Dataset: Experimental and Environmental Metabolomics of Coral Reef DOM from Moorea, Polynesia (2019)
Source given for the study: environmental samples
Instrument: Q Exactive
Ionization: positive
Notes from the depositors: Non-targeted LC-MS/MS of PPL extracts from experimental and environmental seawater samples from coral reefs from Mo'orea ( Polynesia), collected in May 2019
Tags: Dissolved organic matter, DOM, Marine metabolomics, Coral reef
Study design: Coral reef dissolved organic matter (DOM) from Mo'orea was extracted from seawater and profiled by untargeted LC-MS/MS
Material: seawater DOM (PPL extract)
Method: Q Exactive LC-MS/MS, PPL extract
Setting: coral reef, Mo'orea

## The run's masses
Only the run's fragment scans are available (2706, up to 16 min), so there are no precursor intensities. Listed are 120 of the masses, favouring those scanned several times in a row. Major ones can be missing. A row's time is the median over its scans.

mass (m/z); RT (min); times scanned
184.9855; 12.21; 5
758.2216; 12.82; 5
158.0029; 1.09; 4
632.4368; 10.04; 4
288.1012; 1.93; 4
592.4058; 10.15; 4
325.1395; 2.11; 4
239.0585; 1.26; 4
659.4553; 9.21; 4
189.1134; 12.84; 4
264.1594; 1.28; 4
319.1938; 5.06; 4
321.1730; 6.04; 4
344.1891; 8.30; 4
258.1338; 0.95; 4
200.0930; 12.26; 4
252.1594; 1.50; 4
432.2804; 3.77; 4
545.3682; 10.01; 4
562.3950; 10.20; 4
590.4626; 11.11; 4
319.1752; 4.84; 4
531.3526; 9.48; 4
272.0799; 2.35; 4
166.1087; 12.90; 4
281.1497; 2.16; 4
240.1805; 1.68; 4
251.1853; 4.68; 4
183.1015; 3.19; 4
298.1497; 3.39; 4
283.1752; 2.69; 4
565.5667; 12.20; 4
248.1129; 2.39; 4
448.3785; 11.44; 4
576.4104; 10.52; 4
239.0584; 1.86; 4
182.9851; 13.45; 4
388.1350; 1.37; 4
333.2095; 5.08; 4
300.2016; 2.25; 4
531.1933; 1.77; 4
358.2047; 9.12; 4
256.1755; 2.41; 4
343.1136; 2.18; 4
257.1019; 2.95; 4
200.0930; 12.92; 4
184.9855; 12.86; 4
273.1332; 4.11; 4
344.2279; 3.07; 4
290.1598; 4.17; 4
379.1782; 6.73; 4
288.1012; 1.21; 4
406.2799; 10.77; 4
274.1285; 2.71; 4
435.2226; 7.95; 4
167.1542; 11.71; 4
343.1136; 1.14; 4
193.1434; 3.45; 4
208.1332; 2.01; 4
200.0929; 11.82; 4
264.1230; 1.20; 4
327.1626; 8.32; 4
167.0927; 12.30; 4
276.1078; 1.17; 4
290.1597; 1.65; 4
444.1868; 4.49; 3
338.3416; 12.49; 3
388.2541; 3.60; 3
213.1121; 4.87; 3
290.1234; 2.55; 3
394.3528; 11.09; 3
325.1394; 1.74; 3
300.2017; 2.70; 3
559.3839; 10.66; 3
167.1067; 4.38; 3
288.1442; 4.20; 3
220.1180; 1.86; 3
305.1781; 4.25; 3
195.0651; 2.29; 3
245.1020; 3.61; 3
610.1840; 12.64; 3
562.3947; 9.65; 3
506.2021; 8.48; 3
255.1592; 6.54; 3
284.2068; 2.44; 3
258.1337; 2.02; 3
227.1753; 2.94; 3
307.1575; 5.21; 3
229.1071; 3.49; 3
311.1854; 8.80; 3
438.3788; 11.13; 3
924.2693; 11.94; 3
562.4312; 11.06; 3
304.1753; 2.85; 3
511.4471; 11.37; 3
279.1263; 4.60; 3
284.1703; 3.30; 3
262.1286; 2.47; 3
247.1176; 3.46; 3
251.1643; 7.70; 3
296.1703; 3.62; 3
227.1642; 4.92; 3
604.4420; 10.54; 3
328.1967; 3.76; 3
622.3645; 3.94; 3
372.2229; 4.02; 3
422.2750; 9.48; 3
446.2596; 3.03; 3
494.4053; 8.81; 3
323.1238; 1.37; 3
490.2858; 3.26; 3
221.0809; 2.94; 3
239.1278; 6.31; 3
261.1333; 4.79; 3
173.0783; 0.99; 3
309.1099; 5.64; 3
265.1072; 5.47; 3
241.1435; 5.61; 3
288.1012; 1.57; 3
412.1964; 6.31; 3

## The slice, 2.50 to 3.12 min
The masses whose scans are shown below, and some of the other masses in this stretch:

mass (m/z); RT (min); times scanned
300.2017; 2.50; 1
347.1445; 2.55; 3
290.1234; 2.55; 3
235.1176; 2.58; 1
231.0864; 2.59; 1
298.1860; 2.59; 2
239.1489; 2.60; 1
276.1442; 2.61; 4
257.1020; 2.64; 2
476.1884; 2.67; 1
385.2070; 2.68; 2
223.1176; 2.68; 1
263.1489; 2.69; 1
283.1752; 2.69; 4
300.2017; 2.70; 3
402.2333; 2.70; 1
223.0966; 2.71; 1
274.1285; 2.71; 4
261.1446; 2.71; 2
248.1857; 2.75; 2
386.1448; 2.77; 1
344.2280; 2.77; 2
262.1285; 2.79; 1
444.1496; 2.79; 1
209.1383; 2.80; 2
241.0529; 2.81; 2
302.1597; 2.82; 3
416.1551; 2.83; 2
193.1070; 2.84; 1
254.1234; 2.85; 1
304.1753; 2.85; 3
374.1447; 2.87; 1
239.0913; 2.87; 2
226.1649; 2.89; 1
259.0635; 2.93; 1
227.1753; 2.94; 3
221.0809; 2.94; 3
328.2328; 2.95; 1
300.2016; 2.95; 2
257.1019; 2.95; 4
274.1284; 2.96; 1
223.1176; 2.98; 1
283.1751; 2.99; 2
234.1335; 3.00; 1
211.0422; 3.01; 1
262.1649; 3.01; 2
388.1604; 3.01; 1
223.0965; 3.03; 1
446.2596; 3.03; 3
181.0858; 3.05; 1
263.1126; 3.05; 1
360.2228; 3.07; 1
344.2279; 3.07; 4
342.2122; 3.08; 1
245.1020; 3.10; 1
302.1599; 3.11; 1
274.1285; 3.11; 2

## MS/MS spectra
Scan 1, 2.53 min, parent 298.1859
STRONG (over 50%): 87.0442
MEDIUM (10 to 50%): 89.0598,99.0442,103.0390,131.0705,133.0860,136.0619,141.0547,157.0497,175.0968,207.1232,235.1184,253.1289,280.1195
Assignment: Best ion formula, uncertain: C12H28NO7+. Estimated probability 0.76.
Fragment ions: 87.0442: C4H7O2+; 89.0598: C4H9O2+; 99.0442: C5H7O2+; 103.0390: C4H7O3+; 131.0705: C6H11O3+; 133.0860: C6H13O3+; 141.0547: C7H9O3+; 157.0497: C7H9O4+; 207.1232: C9H19O5+ (C3H9NO2 lost); 235.1184: C10H19O6+; 253.1289: C10H21O7+ (C2H7N lost)

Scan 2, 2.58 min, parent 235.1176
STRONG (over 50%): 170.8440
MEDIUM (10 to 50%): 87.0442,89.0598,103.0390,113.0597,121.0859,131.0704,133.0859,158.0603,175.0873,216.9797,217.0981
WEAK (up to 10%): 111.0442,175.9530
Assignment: Composition C10H19O6+; not identified further. A better scan would help confirm this.

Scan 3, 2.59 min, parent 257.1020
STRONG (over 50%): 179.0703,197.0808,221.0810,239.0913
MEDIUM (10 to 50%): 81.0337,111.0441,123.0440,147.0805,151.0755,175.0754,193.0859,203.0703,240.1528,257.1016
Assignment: Composition C12H17O6+; not identified further. Estimated probability 1.00.
Fragment ions: 81.0337: C5H5O+; 111.0441: C6H7O2+; 123.0440: C7H7O2+; 147.0805: C10H11O+; 151.0755: C9H11O2+; 175.0754: C11H11O2+; 179.0703: C10H11O3+ (C2H6O3 lost); 193.0859: C11H13O3+ (CH2O2 + H2O lost); 197.0808: C10H13O4+ (C2H4O2 lost); 203.0703: C12H11O3+ (3 H2O lost); 221.0810: C12H13O4+ (2 H2O lost); 239.0913: C12H15O5+ (H2O lost); 257.1016: C12H17O6+ precursor

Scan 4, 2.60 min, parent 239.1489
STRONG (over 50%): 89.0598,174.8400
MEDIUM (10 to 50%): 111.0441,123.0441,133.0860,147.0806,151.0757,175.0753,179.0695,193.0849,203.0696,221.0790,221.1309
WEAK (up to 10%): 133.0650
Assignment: Best ion formula, uncertain: C10H23O6+.

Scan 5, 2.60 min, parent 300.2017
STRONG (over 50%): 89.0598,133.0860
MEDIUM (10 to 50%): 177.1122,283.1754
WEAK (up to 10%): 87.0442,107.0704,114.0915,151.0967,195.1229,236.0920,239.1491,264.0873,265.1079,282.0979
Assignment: C12H26O7, seen as [M+NH4]+; assigned to Hexaethylene glycol, OCCOCCOCCOCCOCCOCCO. Estimated probability 0.95.
Fragment ions: 89.0598: C4H9O2+; 133.0860: C6H13O3+; 283.1754: C12H27O7+ (NH3 lost)
Candidates for C12H26O7 [M+NH4]+, with the chance of each: Hexaethylene glycol, OCCOCCOCCOCCOCCOCCO 0.95; something else 0.05

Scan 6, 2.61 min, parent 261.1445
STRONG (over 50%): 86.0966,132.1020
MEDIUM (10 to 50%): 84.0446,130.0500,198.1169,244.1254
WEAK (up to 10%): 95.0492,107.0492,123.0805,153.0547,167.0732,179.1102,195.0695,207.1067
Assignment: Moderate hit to gamma-Glutamylleucine, CC(C)CC(NC(=O)CCC(N)C(=O)O)C(=O)O; C11H20N2O5 as [M+H]+. The formula is firmer than the structure.
Fragment ions: 84.0446: C4H6NO+; 86.0966: C5H12N+; 130.0500: C5H8NO3+; 132.1020: C6H14NO2+

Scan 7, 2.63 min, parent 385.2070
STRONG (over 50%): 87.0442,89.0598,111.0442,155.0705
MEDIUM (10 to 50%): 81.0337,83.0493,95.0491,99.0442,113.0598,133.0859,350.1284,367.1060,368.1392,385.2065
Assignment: Likely formula C16H32O10 ([M+H]+, ion C16H33O10+). Estimated probability 0.97.
Fragment ions: 81.0337: C5H5O+; 83.0493: C5H7O+; 87.0442: C4H7O2+; 89.0598: C4H9O2+; 95.0491: C6H7O+; 99.0442: C5H7O2+; 111.0442: C6H7O2+; 113.0598: C6H9O2+; 133.0859: C6H13O3+; 155.0705: C8H11O3+; 385.2065: C16H33O10+ precursor

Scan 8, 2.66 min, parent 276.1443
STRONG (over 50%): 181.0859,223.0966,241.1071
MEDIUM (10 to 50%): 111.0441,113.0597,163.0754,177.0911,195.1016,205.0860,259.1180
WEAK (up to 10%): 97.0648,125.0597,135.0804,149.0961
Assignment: Composition C12H22NO6+; not identified further. Estimated probability 1.00.
Fragment ions: 97.0648: C6H9O+; 111.0441: C6H7O2+; 113.0597: C6H9O2+; 125.0597: C7H9O2+; 135.0804: C9H11O+; 149.0961: C10H13O+; 163.0754: C10H11O2+; 177.0911: C11H13O2+; 181.0859: C10H13O3+; 195.1016: C11H15O3+; 205.0860: C12H13O3+; 223.0966: C12H15O4+ (2 H2O + NH3 lost); 241.1071: C12H17O5+ (H2O + NH3 lost); 259.1180: C12H19O6+ (NH3 lost)

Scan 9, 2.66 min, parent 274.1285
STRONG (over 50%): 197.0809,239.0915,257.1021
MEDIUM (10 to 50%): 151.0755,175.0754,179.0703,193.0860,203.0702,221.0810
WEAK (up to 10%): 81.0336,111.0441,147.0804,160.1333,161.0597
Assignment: Composition C12H20NO6+; not identified further. Estimated probability 1.00.
Fragment ions: 81.0336: C5H5O+; 111.0441: C6H7O2+; 147.0804: C10H11O+; 151.0755: C9H11O2+; 160.1333: C8H18NO2+; 175.0754: C11H11O2+; 179.0703: C10H11O3+; 193.0860: C11H13O3+; 197.0809: C10H13O4+ (C2H7NO2 lost); 203.0702: C12H11O3+; 221.0810: C12H13O4+ (2 H2O + NH3 lost); 239.0915: C12H15O5+ (H2O + NH3 lost); 257.1021: C12H17O6+ (NH3 lost)

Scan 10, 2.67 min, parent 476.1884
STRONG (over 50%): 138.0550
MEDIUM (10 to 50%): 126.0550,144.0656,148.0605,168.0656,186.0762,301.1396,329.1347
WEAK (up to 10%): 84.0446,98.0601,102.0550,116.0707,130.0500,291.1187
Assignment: Level 2: (anNAM)-Ae | C19H29N3O11 | [M+H]+ | CC(=O)NC1C2OCC(O2)C(O)C1OC(C)C(=O)NC(C)C(=O)NC(CCC(=O)O)C(=O)O.
Fragment ions: 98.0601: C5H8NO+; 102.0550: C4H8NO2+; 116.0707: C5H10NO2+; 126.0550: C6H8NO2+; 130.0500: C5H8NO3+; 138.0550: C7H8NO2+; 144.0656: C6H10NO3+; 148.0605: C5H10NO4+; 168.0656: C8H10NO3+; 186.0762: C8H12NO4+; 301.1396: C13H21N2O6+; 329.1347: C14H21N2O7+

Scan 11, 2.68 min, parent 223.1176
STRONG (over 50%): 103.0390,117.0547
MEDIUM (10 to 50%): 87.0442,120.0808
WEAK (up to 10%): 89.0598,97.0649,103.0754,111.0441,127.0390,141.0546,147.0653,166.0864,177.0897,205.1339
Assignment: Formula only (level 4): C9H18O6, [M+H]+.
Fragment ions: 87.0442: C4H7O2+; 89.0598: C4H9O2+; 103.0390: C4H7O3+; 103.0754: C5H11O2+; 111.0441: C6H7O2+; 117.0547: C5H9O3+; 127.0390: C6H7O3+

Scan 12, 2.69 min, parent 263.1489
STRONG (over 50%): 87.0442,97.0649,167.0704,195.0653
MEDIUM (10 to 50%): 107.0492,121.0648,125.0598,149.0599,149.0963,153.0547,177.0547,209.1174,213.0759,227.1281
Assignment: Best ion formula, uncertain: C12H23O6+. Estimated probability 0.89.
Fragment ions: 87.0442: C4H7O2+; 97.0649: C6H9O+; 107.0492: C7H7O+; 121.0648: C8H9O+; 125.0598: C7H9O2+; 149.0599: C9H9O2+; 149.0963: C10H13O+; 167.0704: C9H11O3+; 209.1174: C12H17O3+ (3 H2O lost); 227.1281: C12H19O4+ (2 H2O lost)

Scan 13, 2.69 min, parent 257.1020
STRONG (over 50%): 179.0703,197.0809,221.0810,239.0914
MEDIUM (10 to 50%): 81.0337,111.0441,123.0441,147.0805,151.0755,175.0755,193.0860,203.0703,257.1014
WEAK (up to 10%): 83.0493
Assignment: Composition C12H17O6+; not identified further. Estimated probability 1.00.
Fragment ions: 81.0337: C5H5O+; 83.0493: C5H7O+; 111.0441: C6H7O2+; 123.0441: C7H7O2+; 147.0805: C10H11O+; 151.0755: C9H11O2+; 175.0755: C11H11O2+; 179.0703: C10H11O3+ (C2H6O3 lost); 193.0860: C11H13O3+ (CH2O2 + H2O lost); 197.0809: C10H13O4+ (C2H4O2 lost); 203.0703: C12H11O3+ (3 H2O lost); 221.0810: C12H13O4+ (2 H2O lost); 239.0914: C12H15O5+ (H2O lost); 257.1014: C12H17O6+ precursor

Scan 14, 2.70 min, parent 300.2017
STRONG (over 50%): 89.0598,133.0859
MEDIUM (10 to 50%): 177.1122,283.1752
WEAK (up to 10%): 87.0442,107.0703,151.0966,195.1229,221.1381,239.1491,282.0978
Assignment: C12H26O7, seen as [M+NH4]+; assigned to Hexaethylene glycol, OCCOCCOCCOCCOCCOCCO. Estimated probability 0.95.
Fragment ions: 89.0598: C4H9O2+; 133.0859: C6H13O3+; 195.1229: C8H19O5+; 283.1752: C12H27O7+ (NH3 lost)
Candidates for C12H26O7 [M+NH4]+, with the chance of each: Hexaethylene glycol, OCCOCCOCCOCCOCCOCCO 0.95; something else 0.05

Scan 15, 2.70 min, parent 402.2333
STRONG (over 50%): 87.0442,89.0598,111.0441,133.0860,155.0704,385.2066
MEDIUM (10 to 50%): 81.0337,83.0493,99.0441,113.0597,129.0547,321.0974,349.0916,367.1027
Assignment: Comes out with scan 7, and together they fit one molecule, C16H32O10, as [M+H]+ there and [M+NH4]+ here. That would make the ion C16H36NO10+.
Fragment ions: 81.0337: C5H5O+; 83.0493: C5H7O+; 87.0442: C4H7O2+; 89.0598: C4H9O2+; 99.0441: C5H7O2+; 111.0441: C6H7O2+; 113.0597: C6H9O2+; 129.0547: C6H9O3+; 133.0860: C6H13O3+; 155.0704: C8H11O3+; 385.2066: C16H33O10+ (NH3 lost)

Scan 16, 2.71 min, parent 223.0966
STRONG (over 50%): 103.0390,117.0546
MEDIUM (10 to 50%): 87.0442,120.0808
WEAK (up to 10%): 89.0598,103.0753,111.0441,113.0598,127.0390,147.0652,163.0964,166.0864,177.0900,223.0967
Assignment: Formula only (level 4): ion C12H15O4+; adduct uncertain.
Fragment ions: 87.0442: C4H7O2+; 89.0598: C4H9O2+; 103.0390: C4H7O3+; 103.0753: C5H11O2+; 111.0441: C6H7O2+; 117.0546: C5H9O3+; 127.0390: C6H7O3+ (C6H8O lost); 147.0652: C6H11O4+ (C6H4 lost); 223.0967: C12H15O4+ precursor

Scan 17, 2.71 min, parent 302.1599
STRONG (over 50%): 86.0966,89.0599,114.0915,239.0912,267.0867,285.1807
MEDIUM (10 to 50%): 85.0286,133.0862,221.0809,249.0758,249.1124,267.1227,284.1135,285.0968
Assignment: Composition C14H24NO6+; not identified further. Estimated probability 0.99.
Fragment ions: 85.0286: C4H5O2+; 89.0599: C4H9O2+; 133.0862: C6H13O3+; 221.0809: C12H13O4+; 239.0912: C12H15O5+; 249.1124: C14H17O4+ (2 H2O + NH3 lost); 267.1227: C14H19O5+ (H2O + NH3 lost)

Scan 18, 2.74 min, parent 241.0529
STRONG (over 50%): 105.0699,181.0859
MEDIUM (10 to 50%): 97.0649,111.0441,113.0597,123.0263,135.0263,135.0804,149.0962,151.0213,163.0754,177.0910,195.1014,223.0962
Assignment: Best ion formula, uncertain: C11H13O4S+. A better scan would help confirm this. Estimated probability 0.74.
Fragment ions: 97.0649: C6H9O+; 105.0699: C8H9+; 111.0441: C6H7O2+; 113.0597: C6H9O2+; 123.0263: C7H7S+; 135.0263: C8H7S+; 135.0804: C9H11O+; 149.0962: C10H13O+ (CO3S lost); 151.0213: C8H7OS+ (C3H6O3 lost); 163.0754: C10H11O2+ (CH2O2S lost); 177.0910: C11H13O2+ (O2S lost); 181.0859: C10H13O3+ (COS lost)

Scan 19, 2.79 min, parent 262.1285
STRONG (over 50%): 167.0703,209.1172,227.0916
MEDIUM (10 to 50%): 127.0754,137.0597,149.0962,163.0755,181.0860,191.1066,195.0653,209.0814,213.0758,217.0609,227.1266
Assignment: Best ion formula, uncertain: C11H20NO6+. Estimated probability 0.50.
Fragment ions: 127.0754: C7H11O2+; 137.0597: C8H9O2+; 149.0962: C10H13O+; 163.0755: C10H11O2+; 167.0703: C9H11O3+; 181.0860: C10H13O3+; 195.0653: C10H11O4+; 209.0814: C11H13O4+ (2 H2O + NH3 lost); 213.0758: C10H13O5+; 227.0916: C11H15O5+ (H2O + NH3 lost)

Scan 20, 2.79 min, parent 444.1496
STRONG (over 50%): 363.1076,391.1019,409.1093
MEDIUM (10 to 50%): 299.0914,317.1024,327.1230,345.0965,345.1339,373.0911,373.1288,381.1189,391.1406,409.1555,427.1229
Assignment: Composition C19H26NO11+; not identified further. Estimated probability 1.00.
Fragment ions: 299.0914: C17H15O5+; 317.1024: C17H17O6+; 345.0965: C18H17O7+; 363.1076: C18H19O8+; 373.0911: C19H17O8+; 381.1189: C18H21O9+ (CH5NO2 lost); 391.1019: C19H19O9+ (2 H2O + NH3 lost); 427.1229: C19H23O11+ (NH3 lost)

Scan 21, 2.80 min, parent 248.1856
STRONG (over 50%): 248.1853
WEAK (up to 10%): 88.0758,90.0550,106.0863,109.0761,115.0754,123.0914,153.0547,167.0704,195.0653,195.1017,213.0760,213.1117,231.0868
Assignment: Best ion formula, uncertain: C12H26NO4+.

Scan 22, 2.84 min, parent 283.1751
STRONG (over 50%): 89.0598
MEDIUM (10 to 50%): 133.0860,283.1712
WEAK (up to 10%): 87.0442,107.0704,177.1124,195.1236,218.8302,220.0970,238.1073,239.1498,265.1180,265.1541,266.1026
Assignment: This mass peaks at the same time as that of scan 5, and together they fit one molecule, C12H26O7, as [M+NH4]+ there and [M+H]+ here. Hexaethylene glycol, C12H26O7, [M+H]+, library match (level 2). SMILES OCCOCCOCCOCCOCCOCCO.
Fragment ions: 87.0442: C4H7O2+; 89.0598: C4H9O2+; 133.0860: C6H13O3+; 177.1124: C8H17O4+; 195.1236: C8H19O5+ (C4H8O2 lost); 239.1498: C10H23O6+ (C2H4O lost)

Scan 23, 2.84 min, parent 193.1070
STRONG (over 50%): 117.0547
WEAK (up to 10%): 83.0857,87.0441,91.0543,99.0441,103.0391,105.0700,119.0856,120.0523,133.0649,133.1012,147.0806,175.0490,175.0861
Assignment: Likely formula C8H16O5 ([M+H]+, ion C8H17O5+). Estimated probability 0.90.
Fragment ions: 83.0857: C6H11+; 91.0543: C7H7+; 99.0441: C5H7O2+; 117.0547: C5H9O3+ (C3H8O2 lost)
Candidates for C8H16O5 [M+H]+, with the chance of each: 2-(2-methoxyethoxy)ethyl 2-methoxyacetate, COCCOCCOC(=O)COC 0.08; 2-(2-methoxyethoxy)ethyl 2-hydroxypropanoate, COCCOCCOC(=O)C(C)O 0.04; something else 0.88

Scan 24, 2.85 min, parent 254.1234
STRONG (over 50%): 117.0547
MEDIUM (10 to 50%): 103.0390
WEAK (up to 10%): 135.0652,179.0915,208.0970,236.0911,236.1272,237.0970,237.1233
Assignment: Likely formula C9H16O7 ([M+NH4]+, ion C9H20NO7+). Estimated probability 0.99.
Fragment ions: 103.0390: C4H7O3+; 117.0547: C5H9O3+; 179.0915: C7H15O5+ (C2H5NO2 lost); 237.0970: C9H17O7+ (NH3 lost)

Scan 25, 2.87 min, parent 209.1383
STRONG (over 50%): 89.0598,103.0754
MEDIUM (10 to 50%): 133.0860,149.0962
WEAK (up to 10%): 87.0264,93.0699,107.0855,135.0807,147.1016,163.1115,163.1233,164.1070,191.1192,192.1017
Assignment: Likely COCCOCCOCCOCCO (C9H20O5, [M+H]+). Estimated probability 0.80.
Fragment ions: 89.0598: C4H9O2+; 103.0754: C5H11O2+; 133.0860: C6H13O3+ (C3H8O2 lost); 147.1016: C7H15O3+ (C2H6O2 lost)
Candidates for C9H20O5 [M+H]+, with the chance of each: COCCOCCOCCOCCO 0.80; something else 0.20

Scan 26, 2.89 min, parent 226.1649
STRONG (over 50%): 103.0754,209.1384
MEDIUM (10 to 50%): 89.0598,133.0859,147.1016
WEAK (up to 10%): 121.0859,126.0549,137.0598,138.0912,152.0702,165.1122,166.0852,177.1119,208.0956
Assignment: Likely COCCOCCOCCOCCO (C9H20O5, [M+NH4]+). Estimated probability 0.71.
Fragment ions: 89.0598: C4H9O2+; 103.0754: C5H11O2+; 133.0859: C6H13O3+; 147.1016: C7H15O3+; 165.1122: C7H17O4+ (C2H7NO lost); 209.1384: C9H21O5+ (NH3 lost)
Candidates for C9H20O5 [M+NH4]+, with the chance of each: COCCOCCOCCOCCO 0.71; something else 0.29

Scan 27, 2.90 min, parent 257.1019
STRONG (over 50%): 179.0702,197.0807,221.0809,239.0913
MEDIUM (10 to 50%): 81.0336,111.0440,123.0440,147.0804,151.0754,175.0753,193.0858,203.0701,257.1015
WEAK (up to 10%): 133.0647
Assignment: Composition C12H17O6+; not identified further. Estimated probability 1.00.
Fragment ions: 81.0336: C5H5O+; 111.0440: C6H7O2+; 123.0440: C7H7O2+; 133.0647: C9H9O+; 147.0804: C10H11O+; 151.0754: C9H11O2+; 175.0753: C11H11O2+; 179.0702: C10H11O3+ (C2H6O3 lost); 193.0858: C11H13O3+ (CH2O2 + H2O lost); 197.0807: C10H13O4+ (C2H4O2 lost); 203.0701: C12H11O3+ (3 H2O lost); 221.0809: C12H13O4+ (2 H2O lost); 239.0913: C12H15O5+ (H2O lost); 257.1015: C12H17O6+ precursor

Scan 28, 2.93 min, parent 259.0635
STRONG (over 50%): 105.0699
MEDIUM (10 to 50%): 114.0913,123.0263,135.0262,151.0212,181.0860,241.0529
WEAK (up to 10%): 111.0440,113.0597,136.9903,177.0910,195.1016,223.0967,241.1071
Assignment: Likely formula C11H14O5S ([M+H]+, ion C11H15O5S+). Estimated probability 0.94. Class: Benzene and substituted derivatives.
Fragment ions: 105.0699: C8H9+; 111.0440: C6H7O2+; 113.0597: C6H9O2+; 123.0263: C7H7S+; 135.0262: C8H7S+; 136.9903: C3H5O4S+; 151.0212: C8H7OS+; 177.0910: C11H13O2+ (H2O3S lost); 181.0860: C10H13O3+ (CH2O2S lost); 195.1016: C11H15O3+ (O2S lost); 241.0529: C11H13O4S+ (H2O lost)

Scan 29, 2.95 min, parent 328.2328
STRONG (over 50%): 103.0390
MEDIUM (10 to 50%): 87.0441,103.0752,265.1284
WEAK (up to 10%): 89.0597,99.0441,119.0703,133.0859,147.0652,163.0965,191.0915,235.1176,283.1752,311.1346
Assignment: Likely formula C14H30O7 ([M+NH4]+, ion C14H34NO7+). Estimated probability 0.84.
Fragment ions: 87.0441: C4H7O2+; 89.0597: C4H9O2+; 103.0390: C4H7O3+; 103.0752: C5H11O2+; 133.0859: C6H13O3+; 147.0652: C6H11O4+; 163.0965: C7H15O4+; 283.1752: C12H27O7+ (C2H7N lost)

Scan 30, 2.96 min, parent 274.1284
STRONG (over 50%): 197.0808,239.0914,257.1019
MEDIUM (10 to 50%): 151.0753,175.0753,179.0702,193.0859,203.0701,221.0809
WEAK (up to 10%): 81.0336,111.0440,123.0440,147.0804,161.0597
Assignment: Likely formula C12H16O6 ([M+NH4]+, ion C12H20NO6+). Estimated probability 0.98.
Fragment ions: 81.0336: C5H5O+; 111.0440: C6H7O2+; 147.0804: C10H11O+; 151.0753: C9H11O2+; 175.0753: C11H11O2+; 179.0702: C10H11O3+; 193.0859: C11H13O3+; 197.0808: C10H13O4+ (C2H7NO2 lost); 203.0701: C12H11O3+; 221.0809: C12H13O4+ (2 H2O + NH3 lost); 239.0914: C12H15O5+ (H2O + NH3 lost); 257.1019: C12H17O6+ (NH3 lost)

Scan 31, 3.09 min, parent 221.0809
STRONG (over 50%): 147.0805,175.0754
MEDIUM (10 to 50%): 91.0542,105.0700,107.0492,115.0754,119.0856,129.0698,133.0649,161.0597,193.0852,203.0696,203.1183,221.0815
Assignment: Elutes with scan 30, and the two masses fit one molecule, C12H16O6, as [M+NH4]+ there and [M+H-2H2O]+ here. That would make the ion C12H13O4+.
Fragment ions: 91.0542: C7H7+; 105.0700: C8H9+; 107.0492: C7H7O+; 119.0856: C9H11+; 129.0698: C10H9+ (C2H4O4 lost); 133.0649: C9H9O+ (C3H4O3 lost); 147.0805: C10H11O+ (C2H2O3 lost); 161.0597: C10H9O2+ (C2H4O2 lost); 175.0754: C11H11O2+ (CH2O2 lost); 193.0852: C11H13O3+ (CO lost); 203.0696: C12H11O3+ (H2O lost); 221.0815: C12H13O4+ precursor

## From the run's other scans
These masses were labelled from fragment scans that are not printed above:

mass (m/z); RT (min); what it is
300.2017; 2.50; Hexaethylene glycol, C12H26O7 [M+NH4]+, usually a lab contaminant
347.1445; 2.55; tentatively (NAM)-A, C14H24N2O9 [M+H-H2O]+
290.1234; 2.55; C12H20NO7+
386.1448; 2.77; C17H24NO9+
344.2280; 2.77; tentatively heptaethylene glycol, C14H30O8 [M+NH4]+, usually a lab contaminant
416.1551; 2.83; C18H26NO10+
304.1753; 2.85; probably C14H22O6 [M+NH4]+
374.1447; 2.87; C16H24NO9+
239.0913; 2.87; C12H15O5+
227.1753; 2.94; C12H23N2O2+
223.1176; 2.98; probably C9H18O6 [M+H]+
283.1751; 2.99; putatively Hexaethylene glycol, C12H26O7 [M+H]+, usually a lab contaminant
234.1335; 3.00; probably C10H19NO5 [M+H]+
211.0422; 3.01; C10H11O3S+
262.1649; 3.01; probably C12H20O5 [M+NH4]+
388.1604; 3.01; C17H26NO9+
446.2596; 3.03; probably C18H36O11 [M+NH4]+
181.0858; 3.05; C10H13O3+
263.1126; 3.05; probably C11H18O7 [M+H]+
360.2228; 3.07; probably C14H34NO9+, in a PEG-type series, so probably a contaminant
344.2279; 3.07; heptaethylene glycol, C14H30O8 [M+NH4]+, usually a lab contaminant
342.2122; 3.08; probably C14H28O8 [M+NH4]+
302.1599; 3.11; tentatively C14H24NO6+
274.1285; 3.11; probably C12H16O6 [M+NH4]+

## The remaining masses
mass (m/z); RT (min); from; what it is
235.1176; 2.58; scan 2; probably C10H19O6+
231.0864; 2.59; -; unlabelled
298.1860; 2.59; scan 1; tentatively C12H28NO7+
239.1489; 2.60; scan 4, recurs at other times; tentatively C10H23O6+ (perhaps background, or a peak's tail)
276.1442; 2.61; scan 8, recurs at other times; C12H22NO6+ (perhaps background, or a peak's tail)
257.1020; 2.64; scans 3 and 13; C12H17O6+
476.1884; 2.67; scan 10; putatively (anNAM)-Ae, C19H29N3O11 [M+H]+
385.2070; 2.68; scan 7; probably C16H32O10 [M+H]+
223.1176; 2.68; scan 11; probably C9H18O6 [M+H]+
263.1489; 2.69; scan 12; tentatively C12H23O6+
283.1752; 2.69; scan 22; putatively Hexaethylene glycol, C12H26O7 [M+H]+, usually a lab contaminant
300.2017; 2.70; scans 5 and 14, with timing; probably [M+NH4]+ of the molecule that gives 283.1752 (putatively Hexaethylene glycol), usually a lab contaminant
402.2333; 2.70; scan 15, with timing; probably [M+NH4]+ of the molecule that gives 385.2070 (C16H32O10)
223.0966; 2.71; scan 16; C12H15O4+
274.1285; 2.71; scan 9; C12H20NO6+
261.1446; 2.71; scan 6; tentatively gamma-Glutamylleucine or an isomer, C11H20N2O5 [M+H]+
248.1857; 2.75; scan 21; tentatively C12H26NO4+
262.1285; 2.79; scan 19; tentatively C11H20NO6+
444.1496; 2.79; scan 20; C19H26NO11+
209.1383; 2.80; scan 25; likely COCCOCCOCCOCCO, C9H20O5 [M+H]+, usually a lab contaminant
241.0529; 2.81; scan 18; tentatively C11H13O4S+
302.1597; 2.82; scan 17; C14H24NO6+
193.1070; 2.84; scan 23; probably C8H16O5 [M+H]+
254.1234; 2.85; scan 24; probably C9H16O7 [M+NH4]+
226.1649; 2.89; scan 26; likely COCCOCCOCCOCCO, C9H20O5 [M+NH4]+, usually a lab contaminant
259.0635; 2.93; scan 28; probably C11H14O5S [M+H]+
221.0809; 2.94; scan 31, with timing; probably [M+H-2H2O]+ of the molecule that gives 274.1284 (C12H16O6)
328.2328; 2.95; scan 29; probably C14H30O7 [M+NH4]+
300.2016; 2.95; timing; probably [M+NH4]+ of the molecule that gives 283.1751 (putatively Hexaethylene glycol), usually a lab contaminant
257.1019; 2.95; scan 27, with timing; probably [M+H]+ of the molecule that gives 274.1284 (C12H16O6)
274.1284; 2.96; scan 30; probably C12H16O6 [M+NH4]+
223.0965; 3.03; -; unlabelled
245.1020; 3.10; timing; probably [M+H-H2O]+ of the molecule that gives 263.1126 (C11H18O7)

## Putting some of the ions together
- At 2.68 min, 2 masses probably come from one molecule, C16H32O10: 385.2070 [M+H]+ and 402.2333 [M+NH4]+.
- At 2.69 min, 2 masses probably come from one molecule, putatively Hexaethylene glycol (C12H26O7), usually a lab contaminant: 283.1752 [M+H]+ and 300.2017 [M+NH4]+.
- At 2.96 min, 3 masses probably come from one molecule, C12H16O6: 274.1284 [M+NH4]+, 257.1019 [M+H]+ and 221.0809 [M+H-2H2O]+.
- At 2.99 min, 2 masses probably come from one molecule, putatively Hexaethylene glycol (C12H26O7), usually a lab contaminant: 283.1751 [M+H]+ and 300.2016 [M+NH4]+.
- At 3.05 min, 2 masses probably come from one molecule, C11H18O7: 263.1126 [M+H]+ and 245.1020 [M+H-H2O]+.